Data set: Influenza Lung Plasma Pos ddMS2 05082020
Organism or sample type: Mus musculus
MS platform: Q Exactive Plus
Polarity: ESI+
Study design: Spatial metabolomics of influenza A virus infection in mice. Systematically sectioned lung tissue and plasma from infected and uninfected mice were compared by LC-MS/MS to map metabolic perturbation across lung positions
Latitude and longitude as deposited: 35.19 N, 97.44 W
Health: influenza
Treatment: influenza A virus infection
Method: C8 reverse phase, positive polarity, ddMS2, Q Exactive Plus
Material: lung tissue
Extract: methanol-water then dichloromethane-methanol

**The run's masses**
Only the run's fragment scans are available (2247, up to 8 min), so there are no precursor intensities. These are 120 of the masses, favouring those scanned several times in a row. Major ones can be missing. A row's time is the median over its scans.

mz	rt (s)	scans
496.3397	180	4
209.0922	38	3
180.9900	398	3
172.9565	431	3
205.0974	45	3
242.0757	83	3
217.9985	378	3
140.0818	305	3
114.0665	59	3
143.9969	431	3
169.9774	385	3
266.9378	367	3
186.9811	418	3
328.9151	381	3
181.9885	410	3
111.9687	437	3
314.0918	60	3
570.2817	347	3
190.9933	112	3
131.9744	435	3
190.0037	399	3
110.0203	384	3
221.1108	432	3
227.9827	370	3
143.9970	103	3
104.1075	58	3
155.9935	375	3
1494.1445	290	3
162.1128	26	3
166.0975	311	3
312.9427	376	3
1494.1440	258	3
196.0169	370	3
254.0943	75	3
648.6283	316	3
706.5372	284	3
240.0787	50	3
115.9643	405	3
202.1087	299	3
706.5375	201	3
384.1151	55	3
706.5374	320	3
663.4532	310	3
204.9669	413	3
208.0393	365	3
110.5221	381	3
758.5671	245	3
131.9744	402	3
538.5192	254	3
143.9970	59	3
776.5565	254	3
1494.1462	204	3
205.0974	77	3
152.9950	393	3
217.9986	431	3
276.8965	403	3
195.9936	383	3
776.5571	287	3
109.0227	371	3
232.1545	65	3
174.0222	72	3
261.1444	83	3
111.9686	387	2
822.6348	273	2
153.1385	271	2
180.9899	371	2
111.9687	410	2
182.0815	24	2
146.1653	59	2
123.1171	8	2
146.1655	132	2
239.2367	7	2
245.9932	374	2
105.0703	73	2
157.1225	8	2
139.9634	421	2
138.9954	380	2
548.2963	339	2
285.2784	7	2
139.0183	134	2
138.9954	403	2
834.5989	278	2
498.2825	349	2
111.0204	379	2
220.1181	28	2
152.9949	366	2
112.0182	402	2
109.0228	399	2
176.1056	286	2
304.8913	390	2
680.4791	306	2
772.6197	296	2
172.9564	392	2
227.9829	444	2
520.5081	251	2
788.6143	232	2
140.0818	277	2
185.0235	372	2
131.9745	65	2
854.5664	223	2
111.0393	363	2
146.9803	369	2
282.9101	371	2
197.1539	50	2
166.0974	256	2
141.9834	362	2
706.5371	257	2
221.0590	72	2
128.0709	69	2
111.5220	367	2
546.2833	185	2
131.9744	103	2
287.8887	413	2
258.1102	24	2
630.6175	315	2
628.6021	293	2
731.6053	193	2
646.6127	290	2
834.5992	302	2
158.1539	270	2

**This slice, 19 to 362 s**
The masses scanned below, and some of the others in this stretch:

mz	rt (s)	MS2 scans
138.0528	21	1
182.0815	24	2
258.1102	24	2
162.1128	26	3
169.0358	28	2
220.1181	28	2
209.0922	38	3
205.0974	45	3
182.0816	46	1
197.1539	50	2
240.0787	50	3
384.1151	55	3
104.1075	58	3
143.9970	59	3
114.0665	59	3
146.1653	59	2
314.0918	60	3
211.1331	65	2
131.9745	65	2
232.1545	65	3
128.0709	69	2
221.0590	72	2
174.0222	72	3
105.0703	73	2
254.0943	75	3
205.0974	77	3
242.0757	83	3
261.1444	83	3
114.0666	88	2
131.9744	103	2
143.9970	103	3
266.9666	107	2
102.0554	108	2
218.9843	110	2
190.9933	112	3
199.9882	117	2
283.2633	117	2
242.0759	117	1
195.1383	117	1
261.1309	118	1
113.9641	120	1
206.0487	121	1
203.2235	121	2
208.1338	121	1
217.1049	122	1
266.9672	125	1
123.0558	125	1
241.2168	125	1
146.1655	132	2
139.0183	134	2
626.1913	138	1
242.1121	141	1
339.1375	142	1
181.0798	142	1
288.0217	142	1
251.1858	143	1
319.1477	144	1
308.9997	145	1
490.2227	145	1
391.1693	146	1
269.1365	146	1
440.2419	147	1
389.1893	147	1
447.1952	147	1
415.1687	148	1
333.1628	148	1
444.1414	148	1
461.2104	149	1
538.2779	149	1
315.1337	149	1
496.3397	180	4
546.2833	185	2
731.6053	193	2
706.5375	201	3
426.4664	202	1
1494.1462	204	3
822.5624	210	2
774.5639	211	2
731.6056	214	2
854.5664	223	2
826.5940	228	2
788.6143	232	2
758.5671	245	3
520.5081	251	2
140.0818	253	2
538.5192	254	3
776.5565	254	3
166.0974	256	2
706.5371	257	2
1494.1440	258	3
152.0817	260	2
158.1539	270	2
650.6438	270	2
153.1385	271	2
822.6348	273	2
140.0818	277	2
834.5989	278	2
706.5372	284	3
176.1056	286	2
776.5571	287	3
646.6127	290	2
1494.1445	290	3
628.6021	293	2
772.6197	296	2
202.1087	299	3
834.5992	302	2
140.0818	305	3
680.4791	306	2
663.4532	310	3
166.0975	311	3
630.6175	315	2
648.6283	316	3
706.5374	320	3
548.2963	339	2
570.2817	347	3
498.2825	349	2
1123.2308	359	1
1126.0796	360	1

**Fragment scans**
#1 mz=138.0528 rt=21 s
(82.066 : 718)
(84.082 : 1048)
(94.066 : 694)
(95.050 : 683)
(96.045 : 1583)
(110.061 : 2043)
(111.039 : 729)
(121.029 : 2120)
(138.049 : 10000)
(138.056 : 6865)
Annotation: Low-mass fragments fit 96.045 C5H6NO+, 82.066 C5H8N+.

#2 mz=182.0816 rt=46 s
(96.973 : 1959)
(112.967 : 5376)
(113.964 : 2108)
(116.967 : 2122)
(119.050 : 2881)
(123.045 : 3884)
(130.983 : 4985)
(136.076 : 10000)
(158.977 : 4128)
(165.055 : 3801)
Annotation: [M+H]+ of C9H11NO3; best candidate, uncertain: Tyrosine, NC(Cc1ccc(O)cc1)C(=O)O. Much of the strong signal is not assigned to this ion.

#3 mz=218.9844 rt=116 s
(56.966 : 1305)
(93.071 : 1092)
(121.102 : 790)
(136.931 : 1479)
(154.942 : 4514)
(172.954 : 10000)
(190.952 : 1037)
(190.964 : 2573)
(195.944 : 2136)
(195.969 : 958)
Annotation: Likely inorganic or metal-containing ion. This scan alone may not settle the call.

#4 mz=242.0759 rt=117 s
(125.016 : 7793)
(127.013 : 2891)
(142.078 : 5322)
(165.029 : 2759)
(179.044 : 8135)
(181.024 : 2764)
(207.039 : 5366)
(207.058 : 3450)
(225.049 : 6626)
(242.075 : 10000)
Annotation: Mass differences fit H2O + NH3 to 207.039.

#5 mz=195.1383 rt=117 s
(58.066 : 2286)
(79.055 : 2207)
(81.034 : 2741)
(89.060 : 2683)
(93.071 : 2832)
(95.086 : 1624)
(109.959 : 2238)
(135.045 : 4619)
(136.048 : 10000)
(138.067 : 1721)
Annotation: Composition C12H19O2+; not identified further.
Annotated peaks: 95.086 C7H11+ (loss of C5H8O2); 93.071 C7H9+ (loss of C5H10O2); 81.034 C5H5O+ (loss of C7H14O); 79.055 C6H7+ (loss of C6H12O2)

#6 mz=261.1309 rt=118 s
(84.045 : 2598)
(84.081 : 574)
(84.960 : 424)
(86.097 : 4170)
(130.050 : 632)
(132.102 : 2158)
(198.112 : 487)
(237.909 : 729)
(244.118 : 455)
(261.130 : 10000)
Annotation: Likely inorganic or metal-containing ion. This scan alone may not settle the call.

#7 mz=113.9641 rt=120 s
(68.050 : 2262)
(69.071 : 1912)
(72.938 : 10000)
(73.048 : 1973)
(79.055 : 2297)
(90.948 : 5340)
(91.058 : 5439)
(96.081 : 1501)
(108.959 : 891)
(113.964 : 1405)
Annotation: Reads as iron adduct ion (FeC2H4NO+).

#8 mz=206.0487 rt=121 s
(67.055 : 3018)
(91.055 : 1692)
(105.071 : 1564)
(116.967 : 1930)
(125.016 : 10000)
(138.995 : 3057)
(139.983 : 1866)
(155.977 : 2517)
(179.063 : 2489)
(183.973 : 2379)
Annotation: Reads as calcium adduct ion (CaC9H12NO2+).

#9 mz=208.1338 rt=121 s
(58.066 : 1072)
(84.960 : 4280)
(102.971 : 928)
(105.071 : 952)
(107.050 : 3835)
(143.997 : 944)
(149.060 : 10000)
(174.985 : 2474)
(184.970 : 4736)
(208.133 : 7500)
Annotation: Best ion formula, uncertain: C12H18NO2+. This scan alone may not settle the call.
Annotated peaks: 208.133 precursor; 149.060 C9H9O2+ (loss of C3H9N); 107.050 C7H7O+ (loss of C5H11NO); 105.071 C8H9+ (loss of C4H9NO2); 58.066 C3H8N+ (loss of C9H10O2)

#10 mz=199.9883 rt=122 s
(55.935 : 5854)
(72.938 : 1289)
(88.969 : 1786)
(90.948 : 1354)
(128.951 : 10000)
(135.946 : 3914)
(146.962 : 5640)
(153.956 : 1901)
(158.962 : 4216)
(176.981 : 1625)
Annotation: Likely inorganic or metal-containing ion.

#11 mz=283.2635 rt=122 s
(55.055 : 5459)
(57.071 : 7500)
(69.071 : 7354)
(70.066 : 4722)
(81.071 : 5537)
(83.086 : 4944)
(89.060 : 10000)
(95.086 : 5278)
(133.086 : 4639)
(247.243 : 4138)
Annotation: Mass differences fit 2 H2O to 247.243. Low-mass fragments fit 95.086 C7H11+, 89.060 C4H9O2+, 83.086 C6H11+, 81.071 C6H9+, 70.066 C4H8N+, 69.071 C5H9+, 57.071 C4H9+, 55.055 C4H7+. Often a marker: 89.060 (polyethylene glycol unit), 70.066 (proline immonium); isomers are possible.

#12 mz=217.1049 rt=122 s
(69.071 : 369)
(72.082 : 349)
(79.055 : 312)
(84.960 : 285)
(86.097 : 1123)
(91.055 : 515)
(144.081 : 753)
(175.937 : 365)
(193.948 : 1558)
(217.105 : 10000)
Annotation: Low-mass fragments fit 91.055 C7H7+, 86.097 C5H12N+, 79.055 C6H7+, 72.082 C4H10N+. Often a marker: 91.055 (benzyl or tropylium), 86.097 (leucine or isoleucine immonium); isomers are possible.

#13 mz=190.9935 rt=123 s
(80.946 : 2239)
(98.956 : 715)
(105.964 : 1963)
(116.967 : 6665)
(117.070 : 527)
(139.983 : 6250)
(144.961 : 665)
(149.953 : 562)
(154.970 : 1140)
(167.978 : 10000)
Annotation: Likely inorganic or metal-containing ion.

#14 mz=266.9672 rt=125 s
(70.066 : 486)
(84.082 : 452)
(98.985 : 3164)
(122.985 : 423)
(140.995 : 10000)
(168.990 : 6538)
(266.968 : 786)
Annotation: [M+H]+ of C3H8O10P2; best candidate, uncertain: 2,3-Bisphosphoglyceric acid, O=C(O)C(COP(=O)(O)O)OP(=O)(O)O. Likely class: Organic phosphonic acids and derivatives.
Annotated peaks: 266.968 precursor; 168.990 C3H6O6P+ (loss of H3PO4); 140.995 C2H6O5P+ (loss of CH3O5P); 122.985 C2H4O4P+ (loss of CH5O6P); 98.985 H4O4P+ (loss of C3H5O6P)
Possible structures for C3H8O10P2 [M+H]+ (probability): 2,3-Bisphosphoglyceric acid, O=C(O)C(COP(=O)(O)O)OP(=O)(O)O 65%; 1,3-Bisphosphoglyceric acid, O=C(OP(=O)(O)O)C(O)COP(=O)(O)O 9%; (1,2-dihydroxy-3-oxo-3-phosphonooxypropyl)phosphonic acid, O=C(OP(=O)(O)O)C(O)C(O)P(=O)(O)O 3%; none of these 23%

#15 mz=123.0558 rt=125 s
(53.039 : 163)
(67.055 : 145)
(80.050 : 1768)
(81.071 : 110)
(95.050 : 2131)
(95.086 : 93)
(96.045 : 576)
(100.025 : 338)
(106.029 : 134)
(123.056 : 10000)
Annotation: Composition C6H7N2O+; not identified further.

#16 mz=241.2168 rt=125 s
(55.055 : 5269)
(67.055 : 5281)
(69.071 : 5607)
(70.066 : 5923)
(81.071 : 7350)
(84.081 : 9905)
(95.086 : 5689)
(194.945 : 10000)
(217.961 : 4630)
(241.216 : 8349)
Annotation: Low-mass fragments fit 95.086 C7H11+, 81.071 C6H9+, 69.071 C5H9+, 67.055 C5H7+, 55.055 C4H7+.

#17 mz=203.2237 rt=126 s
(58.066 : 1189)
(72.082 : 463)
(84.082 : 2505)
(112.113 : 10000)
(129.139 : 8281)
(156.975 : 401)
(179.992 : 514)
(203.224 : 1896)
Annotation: Composition C10H27N4+; not identified further. Likely class: Organonitrogen compounds.
Annotated peaks: 203.224 precursor; 129.139 C7H17N2+ (loss of C3H10N2); 84.082 C5H10N+; 72.082 C4H10N+ (loss of C6H17N3); 58.066 C3H8N+ (loss of C7H19N3)

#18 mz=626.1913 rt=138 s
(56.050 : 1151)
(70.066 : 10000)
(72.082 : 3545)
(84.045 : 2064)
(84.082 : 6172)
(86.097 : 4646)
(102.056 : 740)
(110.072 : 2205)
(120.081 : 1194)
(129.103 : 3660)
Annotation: Low-mass fragments fit 120.081 C8H10N+, 110.072 C5H8N3+, 102.056 C4H8NO2+, 86.097 C5H12N+, 84.082 C5H10N+, 84.045 C4H6NO+, 72.082 C4H10N+, 70.066 C4H8N+, 56.050 C3H6N+. Often a marker: 110.072 (histidine immonium), 86.097 (leucine or isoleucine immonium), 84.082 (lysine or pipecolate immonium); isomers are possible.

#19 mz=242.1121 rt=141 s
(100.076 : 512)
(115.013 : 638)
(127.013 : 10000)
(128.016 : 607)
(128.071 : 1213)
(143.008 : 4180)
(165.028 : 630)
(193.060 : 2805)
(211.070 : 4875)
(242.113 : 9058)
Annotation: Mass differences fit CH5N to 211.070. Low-mass fragments fit 100.076 C5H10NO+.

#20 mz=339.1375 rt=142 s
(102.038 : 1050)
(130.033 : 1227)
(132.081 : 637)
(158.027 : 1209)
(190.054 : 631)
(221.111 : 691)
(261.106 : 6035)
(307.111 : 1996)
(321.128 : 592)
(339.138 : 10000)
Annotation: Formula candidates: C16H23N2O4S+ 0.68. Top candidate: [M+H]+ of C16H22N2O4S. If C16H23N2O4S+: assigned product ions: 321.128 C16H21N2O3S+, 307.111 C15H19N2O3S+, 261.106 C14H17N2OS+, 221.111 C12H17N2S+, 190.054 C7H12NO3S+, 158.027 C6H8NO2S+, 132.081 C9H10N+, 130.033 C5H8NOS+, 102.038 C4H8NS+.

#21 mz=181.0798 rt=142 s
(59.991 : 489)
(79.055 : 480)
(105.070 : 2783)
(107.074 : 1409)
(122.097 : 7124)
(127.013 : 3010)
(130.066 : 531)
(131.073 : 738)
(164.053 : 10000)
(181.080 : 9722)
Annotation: Ion C9H13N2S+, likely [M+H]+ of C9H12N2S; structure open. Likely class: Benzene and substituted derivatives.
Annotated peaks: 181.080 precursor; 164.053 C9H10NS+ (loss of NH3); 130.066 C9H8N+; 122.097 C8H12N+ (loss of CHNS); 107.074 C7H9N+•; 105.070 C8H9+ (loss of CH4N2S); 79.055 C6H7+ (loss of C3H6N2S); 59.991 CH2NS+ (loss of C8H11N)
Possible structures for C9H12N2S [M+H]+ (probability): (2,6-dimethylphenyl)thiourea, Cc1cccc(C)c1NC(N)=S 45%; none of these 55%

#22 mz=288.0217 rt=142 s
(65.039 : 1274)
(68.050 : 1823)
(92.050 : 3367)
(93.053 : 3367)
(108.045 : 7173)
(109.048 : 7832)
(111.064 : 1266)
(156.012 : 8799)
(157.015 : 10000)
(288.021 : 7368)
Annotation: Best ion formula, uncertain: C10H11ClN3O3S+. This scan alone may not settle the call.
Annotated peaks: 288.021 precursor; 156.012 C6H6NO2S+ (loss of C4H5ClN2O); 108.045 C6H6NO+ (loss of C4H5ClN2O2S); 92.050 C6H6N+ (loss of C4H5ClN2O3S); 68.050 C4H6N+; 65.039 C5H5+

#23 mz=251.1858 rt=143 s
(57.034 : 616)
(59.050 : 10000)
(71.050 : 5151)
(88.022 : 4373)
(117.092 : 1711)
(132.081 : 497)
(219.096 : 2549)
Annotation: Ion C12H27O5+, likely [M+H]+ of C12H26O5; structure open. Likely class: Organooxygen compounds.
Annotated peaks: 117.092 C6H13O2+ (loss of C6H14O3); 71.050 C4H7O+; 59.050 C3H7O+ (loss of C9H20O4); 57.034 C3H5O+
Possible structures for C12H26O5 [M+H]+ (probability): Tetrapropylene glycol, CC(O)COC(C)COC(C)COC(C)CO 32%; CC(O)COC(C)COCC(C)OCC(C)O 6%; CC(O)COCC(C)OC(C)COCC(C)O 5%; 3-[3-[3-(3-hydroxypropoxy)propoxy]propoxy]propan-1-ol, OCCCOCCCOCCCOCCCO 4%; 1-[2-[2-(2-hydroxypropoxy)propoxy]propoxy]propan-2-ol, CC(O)COCC(C)OCC(C)OCC(C)O 3%; none of these 50%

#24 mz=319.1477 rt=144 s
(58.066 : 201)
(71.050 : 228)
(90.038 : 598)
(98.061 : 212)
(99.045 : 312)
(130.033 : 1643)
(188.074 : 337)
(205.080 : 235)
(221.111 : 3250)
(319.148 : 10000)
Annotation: Low-mass fragments fit 99.045 C5H7O2+, 98.061 C5H8NO+, 71.050 C4H7O+, 58.066 C3H8N+. Formula candidates: C17H23N2O2S+ 0.49.

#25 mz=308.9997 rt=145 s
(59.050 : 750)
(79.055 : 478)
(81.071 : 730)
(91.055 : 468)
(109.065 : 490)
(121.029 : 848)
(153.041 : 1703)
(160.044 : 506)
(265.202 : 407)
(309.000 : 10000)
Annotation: Low-mass fragments fit 91.055 C7H7+, 81.071 C6H9+, 79.055 C6H7+, 59.050 C3H7O+. Often a marker: 91.055 (benzyl or tropylium); isomers are possible.

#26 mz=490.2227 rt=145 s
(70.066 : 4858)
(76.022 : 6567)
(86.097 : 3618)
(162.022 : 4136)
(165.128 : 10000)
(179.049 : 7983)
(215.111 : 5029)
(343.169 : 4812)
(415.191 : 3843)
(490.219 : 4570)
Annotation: Ion C21H36N3O8S+, likely [M+H]+ of C21H35N3O8S; structure open. Likely class: Carboxylic acids and derivatives.
Annotated peaks: 490.219 precursor; 415.191 C19H31N2O6S+ (loss of C2H5NO2); 215.111 C11H19O2S+; 179.049 C5H11N2O3S+; 165.128 C11H17O+; 86.097 C5H12N+; 76.022 C2H6NS+; 70.066 C4H8N+

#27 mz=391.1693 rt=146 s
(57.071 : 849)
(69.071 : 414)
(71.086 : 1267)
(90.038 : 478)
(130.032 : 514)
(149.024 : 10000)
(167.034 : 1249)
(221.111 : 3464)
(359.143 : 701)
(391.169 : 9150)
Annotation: Low-mass fragments fit 71.086 C5H11+, 57.071 C4H9+. Formula candidates: C20H27N2O4S+ 0.39.

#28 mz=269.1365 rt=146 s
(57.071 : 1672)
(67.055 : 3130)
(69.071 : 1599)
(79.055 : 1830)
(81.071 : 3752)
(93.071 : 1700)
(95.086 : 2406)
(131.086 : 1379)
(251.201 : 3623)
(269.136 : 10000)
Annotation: A weak lead: MG 9:1;O, C12H22O5, [M+Na]+. Another ion of the same compound would help confirm this.
Annotated peaks: 269.136 precursor; 131.086 C10H11+; 95.086 C7H11+ (loss of C5H11NaO5); 93.071 C7H9+; 81.071 C6H9+ (loss of C6H13NaO5); 79.055 C6H7+; 69.071 C5H9+; 67.055 C5H7+; 57.071 C4H9+

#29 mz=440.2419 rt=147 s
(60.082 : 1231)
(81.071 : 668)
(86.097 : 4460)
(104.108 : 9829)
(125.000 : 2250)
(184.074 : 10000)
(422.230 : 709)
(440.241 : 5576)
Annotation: A weak lead: PC 11:0, C19H38NO8P, [M+H]+.
Annotated peaks: 440.241 precursor; 422.230 C19H37NO7P+ (loss of H2O); 184.074 C5H15NO4P+; 125.000 C2H6O4P+; 104.108 C5H14NO+; 86.097 C5H12N+; 81.071 C6H9+; 60.082 C3H10N+

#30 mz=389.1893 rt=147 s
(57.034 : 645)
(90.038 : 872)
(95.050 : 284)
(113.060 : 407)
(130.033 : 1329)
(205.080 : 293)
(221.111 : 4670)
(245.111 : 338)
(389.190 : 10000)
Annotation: Ion C21H29N2O3S+, likely [M+H]+ of C21H28N2O3S; structure open. Likely class: Benzene and substituted derivatives.
Annotated peaks: 389.190 precursor; 245.111 C14H17N2S+ (loss of C7H12O3); 221.111 C12H17N2S+ (loss of C9H12O3); 205.080 C11H13N2S+ (loss of C10H16O3); 130.033 C5H8NOS+; 113.060 C6H9O2+; 95.050 C6H7O+; 90.038 C3H8NS+; 57.034 C3H5O+

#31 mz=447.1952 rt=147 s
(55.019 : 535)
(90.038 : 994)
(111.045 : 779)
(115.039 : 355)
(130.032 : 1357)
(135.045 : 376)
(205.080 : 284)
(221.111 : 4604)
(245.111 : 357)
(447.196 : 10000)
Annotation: Formula candidates: C23H31N2O5S+ 0.56. Top candidate: [M+H]+ of C23H30N2O5S. If C23H31N2O5S+: fragments: 245.111 C14H17N2S+, 221.111 C12H17N2S+, 205.080 C11H13N2S+, 135.045 C8H7O2+, 130.032 C5H8NOS+, 115.039 C5H7O3+, 111.045 C6H7O2+, 90.038 C3H8NS+, 55.019 C3H3O+.

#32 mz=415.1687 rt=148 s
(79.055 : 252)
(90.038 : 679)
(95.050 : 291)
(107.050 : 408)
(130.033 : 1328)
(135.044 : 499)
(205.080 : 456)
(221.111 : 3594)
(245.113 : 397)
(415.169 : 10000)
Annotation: Formula candidates: C22H27N2O4S+ 0.79. Top candidate: [M+H]+ of C22H26N2O4S. If C22H27N2O4S+: assigned product ions: 245.113 C14H17N2S+, 221.111 C12H17N2S+, 205.080 C11H13N2S+, 135.044 C8H7O2+, 130.033 C5H8NOS+, 107.050 C7H7O+, 95.050 C6H7O+, 90.038 C3H8NS+, 79.055 C6H7+.

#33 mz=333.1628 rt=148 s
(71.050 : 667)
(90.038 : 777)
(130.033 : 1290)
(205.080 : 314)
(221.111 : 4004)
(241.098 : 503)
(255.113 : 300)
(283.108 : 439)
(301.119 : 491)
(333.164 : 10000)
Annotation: Formula candidates: C18H25N2O2S+ 0.61. Top candidate: [M+H]+ of C18H24N2O2S. If C18H25N2O2S+: assigned ions: 255.113 C15H15N2O2+, 241.098 C14H13N2O2+, 221.111 C12H17N2S+, 205.080 C11H13N2S+, 130.033 C5H8NOS+, 90.038 C3H8NS+, 71.050 C4H7O+.

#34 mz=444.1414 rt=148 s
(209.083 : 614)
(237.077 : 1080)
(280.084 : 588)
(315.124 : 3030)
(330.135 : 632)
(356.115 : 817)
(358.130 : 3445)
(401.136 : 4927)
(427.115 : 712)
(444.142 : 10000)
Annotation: Likely metal adduct ion.

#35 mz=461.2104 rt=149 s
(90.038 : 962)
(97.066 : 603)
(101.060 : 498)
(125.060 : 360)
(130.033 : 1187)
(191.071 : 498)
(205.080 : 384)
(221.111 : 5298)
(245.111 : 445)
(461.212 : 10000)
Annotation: Formula candidates: C24H33N2O5S+ 0.64. Top candidate: [M+H]+ of C24H32N2O5S. If C24H33N2O5S+: fragment formulas: 245.111 C14H17N2S+, 221.111 C12H17N2S+, 205.080 C11H13N2S+, 191.071 C11H11O3+, 130.033 C5H8NOS+, 125.060 C7H9O2+, 101.060 C5H9O2+, 97.066 C6H9O+, 90.038 C3H8NS+.

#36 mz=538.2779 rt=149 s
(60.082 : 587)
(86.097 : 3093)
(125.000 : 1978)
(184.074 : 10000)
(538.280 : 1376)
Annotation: Low-mass fragments fit 86.097 C5H12N+, 60.082 C3H10N+. Formula candidates: C29H41NNaO7+ 0.45.

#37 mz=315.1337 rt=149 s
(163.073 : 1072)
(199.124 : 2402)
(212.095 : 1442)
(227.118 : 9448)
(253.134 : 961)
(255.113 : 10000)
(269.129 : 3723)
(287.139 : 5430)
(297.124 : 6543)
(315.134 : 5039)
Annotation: [M+H]+ of C17H18N2O4; a weak lead is C=CC1=C(C)C(=O)NC1=Cc1[nH]c(C=O)c(CCC(=O)O)c1C or something close to it. Likely class: Tetrapyrroles and derivatives.
Annotated peaks: 315.134 precursor; 297.124 C17H17N2O3+ (loss of H2O); 287.139 C16H19N2O3+ (loss of CO); 269.129 C16H17N2O2+ (loss of CH2O2); 255.113 C15H15N2O2+ (loss of C2H4O2); 253.134 C16H17N2O+ (loss of CH2O3); 227.118 C14H15N2O+ (loss of C3H4O3); 212.095 C13H12N2O+•; 199.124 C13H15N2+ (loss of C4H4O4); 163.073 C5H11N2O4+ (loss of C12H8)
Possible structures for C17H18N2O4 [M+H]+ (probability): C=CC1=C(C)C(=O)NC1=Cc1[nH]c(C=O)c(CCC(=O)O)c1C 41%; C=CC1=C(C)C(=Cc2[nH]c(C=O)c(CCC(=O)O)c2C)NC1=O 23%; none of these 36%

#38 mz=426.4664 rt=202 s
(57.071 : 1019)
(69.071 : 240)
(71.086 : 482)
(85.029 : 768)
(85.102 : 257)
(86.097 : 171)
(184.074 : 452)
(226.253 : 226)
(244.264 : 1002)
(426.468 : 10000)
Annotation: Low-mass fragments fit 86.097 C5H12N+, 85.102 C6H13+, 85.029 C4H5O2+, 71.086 C5H11+, 69.071 C5H9+, 57.071 C4H9+.

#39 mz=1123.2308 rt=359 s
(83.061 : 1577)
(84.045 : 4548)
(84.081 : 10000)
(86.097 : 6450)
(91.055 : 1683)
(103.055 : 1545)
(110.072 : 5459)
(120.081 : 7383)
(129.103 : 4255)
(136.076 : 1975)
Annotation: Low-mass fragments fit 120.081 C8H10N+, 110.072 C5H8N3+, 103.055 C8H7+, 91.055 C7H7+, 86.097 C5H12N+, 84.081 C5H10N+, 84.045 C4H6NO+, 83.061 C4H7N2+. Often a marker: 120.081 (phenylalanine immonium), 110.072 (histidine immonium), 91.055 (benzyl or tropylium); isomers are possible.

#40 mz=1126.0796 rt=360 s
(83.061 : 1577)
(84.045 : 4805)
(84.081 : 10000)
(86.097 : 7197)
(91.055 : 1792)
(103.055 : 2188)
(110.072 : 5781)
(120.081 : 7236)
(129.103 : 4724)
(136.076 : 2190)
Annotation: Low-mass fragments fit 120.081 C8H10N+, 110.072 C5H8N3+, 103.055 C8H7+, 91.055 C7H7+, 86.097 C5H12N+, 84.081 C5H10N+, 84.045 C4H6NO+, 83.061 C4H7N2+. Often a marker: 120.081 (phenylalanine immonium), 110.072 (histidine immonium), 91.055 (benzyl or tropylium); isomers are possible.

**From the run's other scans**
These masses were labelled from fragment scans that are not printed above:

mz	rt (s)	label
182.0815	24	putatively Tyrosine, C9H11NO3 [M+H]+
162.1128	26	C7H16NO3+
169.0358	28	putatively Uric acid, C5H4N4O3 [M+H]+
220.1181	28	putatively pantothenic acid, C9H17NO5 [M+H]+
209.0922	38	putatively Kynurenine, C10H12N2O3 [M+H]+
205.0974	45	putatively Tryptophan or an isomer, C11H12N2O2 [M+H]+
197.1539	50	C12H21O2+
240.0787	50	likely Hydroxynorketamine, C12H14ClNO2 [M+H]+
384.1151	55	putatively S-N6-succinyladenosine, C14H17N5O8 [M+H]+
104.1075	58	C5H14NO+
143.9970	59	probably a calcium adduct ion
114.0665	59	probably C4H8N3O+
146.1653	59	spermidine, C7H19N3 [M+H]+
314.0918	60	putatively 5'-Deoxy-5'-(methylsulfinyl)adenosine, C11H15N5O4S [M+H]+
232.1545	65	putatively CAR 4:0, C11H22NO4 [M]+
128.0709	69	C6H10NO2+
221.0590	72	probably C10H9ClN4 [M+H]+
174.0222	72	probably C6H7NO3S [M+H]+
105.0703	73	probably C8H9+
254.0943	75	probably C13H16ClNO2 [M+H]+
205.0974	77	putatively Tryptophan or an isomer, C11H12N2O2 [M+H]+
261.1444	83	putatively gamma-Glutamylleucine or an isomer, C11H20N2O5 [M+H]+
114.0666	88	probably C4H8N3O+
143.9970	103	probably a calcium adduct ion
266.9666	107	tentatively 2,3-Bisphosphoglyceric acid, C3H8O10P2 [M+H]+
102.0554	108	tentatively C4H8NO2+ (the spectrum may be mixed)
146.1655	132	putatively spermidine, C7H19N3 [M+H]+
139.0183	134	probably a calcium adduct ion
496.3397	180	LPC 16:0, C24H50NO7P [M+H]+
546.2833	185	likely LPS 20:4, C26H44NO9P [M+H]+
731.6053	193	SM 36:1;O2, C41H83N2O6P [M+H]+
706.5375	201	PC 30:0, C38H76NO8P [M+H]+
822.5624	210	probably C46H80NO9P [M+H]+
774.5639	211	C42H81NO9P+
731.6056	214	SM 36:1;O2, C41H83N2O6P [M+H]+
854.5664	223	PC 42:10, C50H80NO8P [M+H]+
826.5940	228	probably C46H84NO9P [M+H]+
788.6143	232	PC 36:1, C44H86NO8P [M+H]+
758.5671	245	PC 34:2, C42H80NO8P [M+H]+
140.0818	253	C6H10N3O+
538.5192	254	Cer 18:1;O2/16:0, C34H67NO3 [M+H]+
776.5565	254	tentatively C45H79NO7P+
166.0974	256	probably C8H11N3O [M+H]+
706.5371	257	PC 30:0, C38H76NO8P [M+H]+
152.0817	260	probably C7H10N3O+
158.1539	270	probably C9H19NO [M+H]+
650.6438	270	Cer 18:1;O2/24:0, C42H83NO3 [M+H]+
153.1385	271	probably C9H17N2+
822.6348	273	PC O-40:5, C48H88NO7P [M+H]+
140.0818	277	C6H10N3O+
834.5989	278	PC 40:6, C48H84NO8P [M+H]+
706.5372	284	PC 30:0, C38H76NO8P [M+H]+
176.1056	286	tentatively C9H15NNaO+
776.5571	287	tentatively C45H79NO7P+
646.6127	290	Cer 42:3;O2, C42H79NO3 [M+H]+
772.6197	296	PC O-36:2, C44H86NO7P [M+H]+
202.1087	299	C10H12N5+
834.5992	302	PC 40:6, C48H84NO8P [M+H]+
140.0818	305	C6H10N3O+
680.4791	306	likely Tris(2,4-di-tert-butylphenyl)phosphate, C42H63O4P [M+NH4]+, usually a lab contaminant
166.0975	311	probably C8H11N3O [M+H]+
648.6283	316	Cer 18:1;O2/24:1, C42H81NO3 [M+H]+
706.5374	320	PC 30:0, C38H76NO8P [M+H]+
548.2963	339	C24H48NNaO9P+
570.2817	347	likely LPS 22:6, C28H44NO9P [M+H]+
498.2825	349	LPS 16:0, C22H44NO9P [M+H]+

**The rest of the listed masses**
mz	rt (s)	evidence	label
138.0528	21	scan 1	unlabelled
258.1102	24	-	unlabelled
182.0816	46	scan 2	tentatively Tyrosine, C9H11NO3 [M+H]+ (the spectrum may be mixed)
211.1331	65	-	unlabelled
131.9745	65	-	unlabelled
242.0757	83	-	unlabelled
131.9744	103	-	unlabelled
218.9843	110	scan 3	probably an inorganic or metal-containing ion
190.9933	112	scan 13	probably an inorganic or metal-containing ion
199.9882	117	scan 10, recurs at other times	probably an inorganic or metal-containing ion (perhaps background, or a peak's tail)
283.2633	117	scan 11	unlabelled
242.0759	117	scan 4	unlabelled
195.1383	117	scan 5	C12H19O2+
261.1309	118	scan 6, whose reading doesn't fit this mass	unlabelled
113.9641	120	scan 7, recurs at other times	probably an iron adduct ion (perhaps background, or a peak's tail)
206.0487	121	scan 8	probably a calcium adduct ion
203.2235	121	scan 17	C10H27N4+
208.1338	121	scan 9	tentatively C12H18NO2+
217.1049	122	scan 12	unlabelled
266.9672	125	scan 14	tentatively 2,3-Bisphosphoglyceric acid, C3H8O10P2 [M+H]+
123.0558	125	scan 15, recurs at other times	probably C6H7N2O+ (perhaps background, or a peak's tail)
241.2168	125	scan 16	unlabelled
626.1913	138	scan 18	unlabelled
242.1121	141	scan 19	unlabelled
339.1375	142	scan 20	unlabelled
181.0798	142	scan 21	probably C9H12N2S [M+H]+
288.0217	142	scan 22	tentatively C10H11ClN3O3S+
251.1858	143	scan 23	probably C12H26O5 [M+H]+
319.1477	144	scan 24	unlabelled
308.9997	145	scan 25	unlabelled
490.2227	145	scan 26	probably C21H35N3O8S [M+H]+
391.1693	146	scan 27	unlabelled
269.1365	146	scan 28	tentatively MG 9:1;O, C12H22O5 [M+Na]+
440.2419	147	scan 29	tentatively PC 11:0, C19H38NO8P [M+H]+
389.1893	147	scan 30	probably C21H28N2O3S [M+H]+
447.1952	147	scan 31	unlabelled
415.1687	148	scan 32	unlabelled
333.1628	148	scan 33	unlabelled
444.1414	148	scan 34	probably a metal adduct ion
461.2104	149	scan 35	unlabelled
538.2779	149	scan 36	unlabelled
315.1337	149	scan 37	tentatively C=CC1=C(C)C(=O)NC1=Cc1[nH]c(C=O)c(CCC(=O)O)c1C or an isomer, C17H18N2O4 [M+H]+
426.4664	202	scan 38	unlabelled
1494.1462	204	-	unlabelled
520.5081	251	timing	probably [M+H-H2O]+ of the molecule that gives 538.5192 (Cer 18:1;O2/16:0)
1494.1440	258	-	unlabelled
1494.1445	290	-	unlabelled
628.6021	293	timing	probably [M+H-H2O]+ of the molecule that gives 646.6127 (Cer 42:3;O2)
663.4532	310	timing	probably [M+H]+ of the molecule that gives 680.4791 (likely Tris(2,4-di-tert-butylphenyl)phosphate), usually a lab contaminant
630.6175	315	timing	probably [M+H-H2O]+ of the molecule that gives 648.6283 (Cer 18:1;O2/24:1)
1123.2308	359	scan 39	unlabelled
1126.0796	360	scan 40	unlabelled

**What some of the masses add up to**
- At 254 s, 2 masses probably come from one molecule, Cer 18:1;O2/16:0 (C34H67NO3): 538.5192 [M+H]+ and 520.5081 [M+H-H2O]+.
- At 290 s, 2 masses probably come from one molecule, Cer 42:3;O2 (C42H79NO3): 646.6127 [M+H]+ and 628.6021 [M+H-H2O]+.
- At 306 s, 2 masses probably come from one molecule, likely Tris(2,4-di-tert-butylphenyl)phosphate (C42H63O4P), usually a lab contaminant: 680.4791 [M+NH4]+ and 663.4532 [M+H]+.
- At 316 s, 2 masses probably come from one molecule, Cer 18:1;O2/24:1 (C42H81NO3): 648.6283 [M+H]+ and 630.6175 [M+H-H2O]+.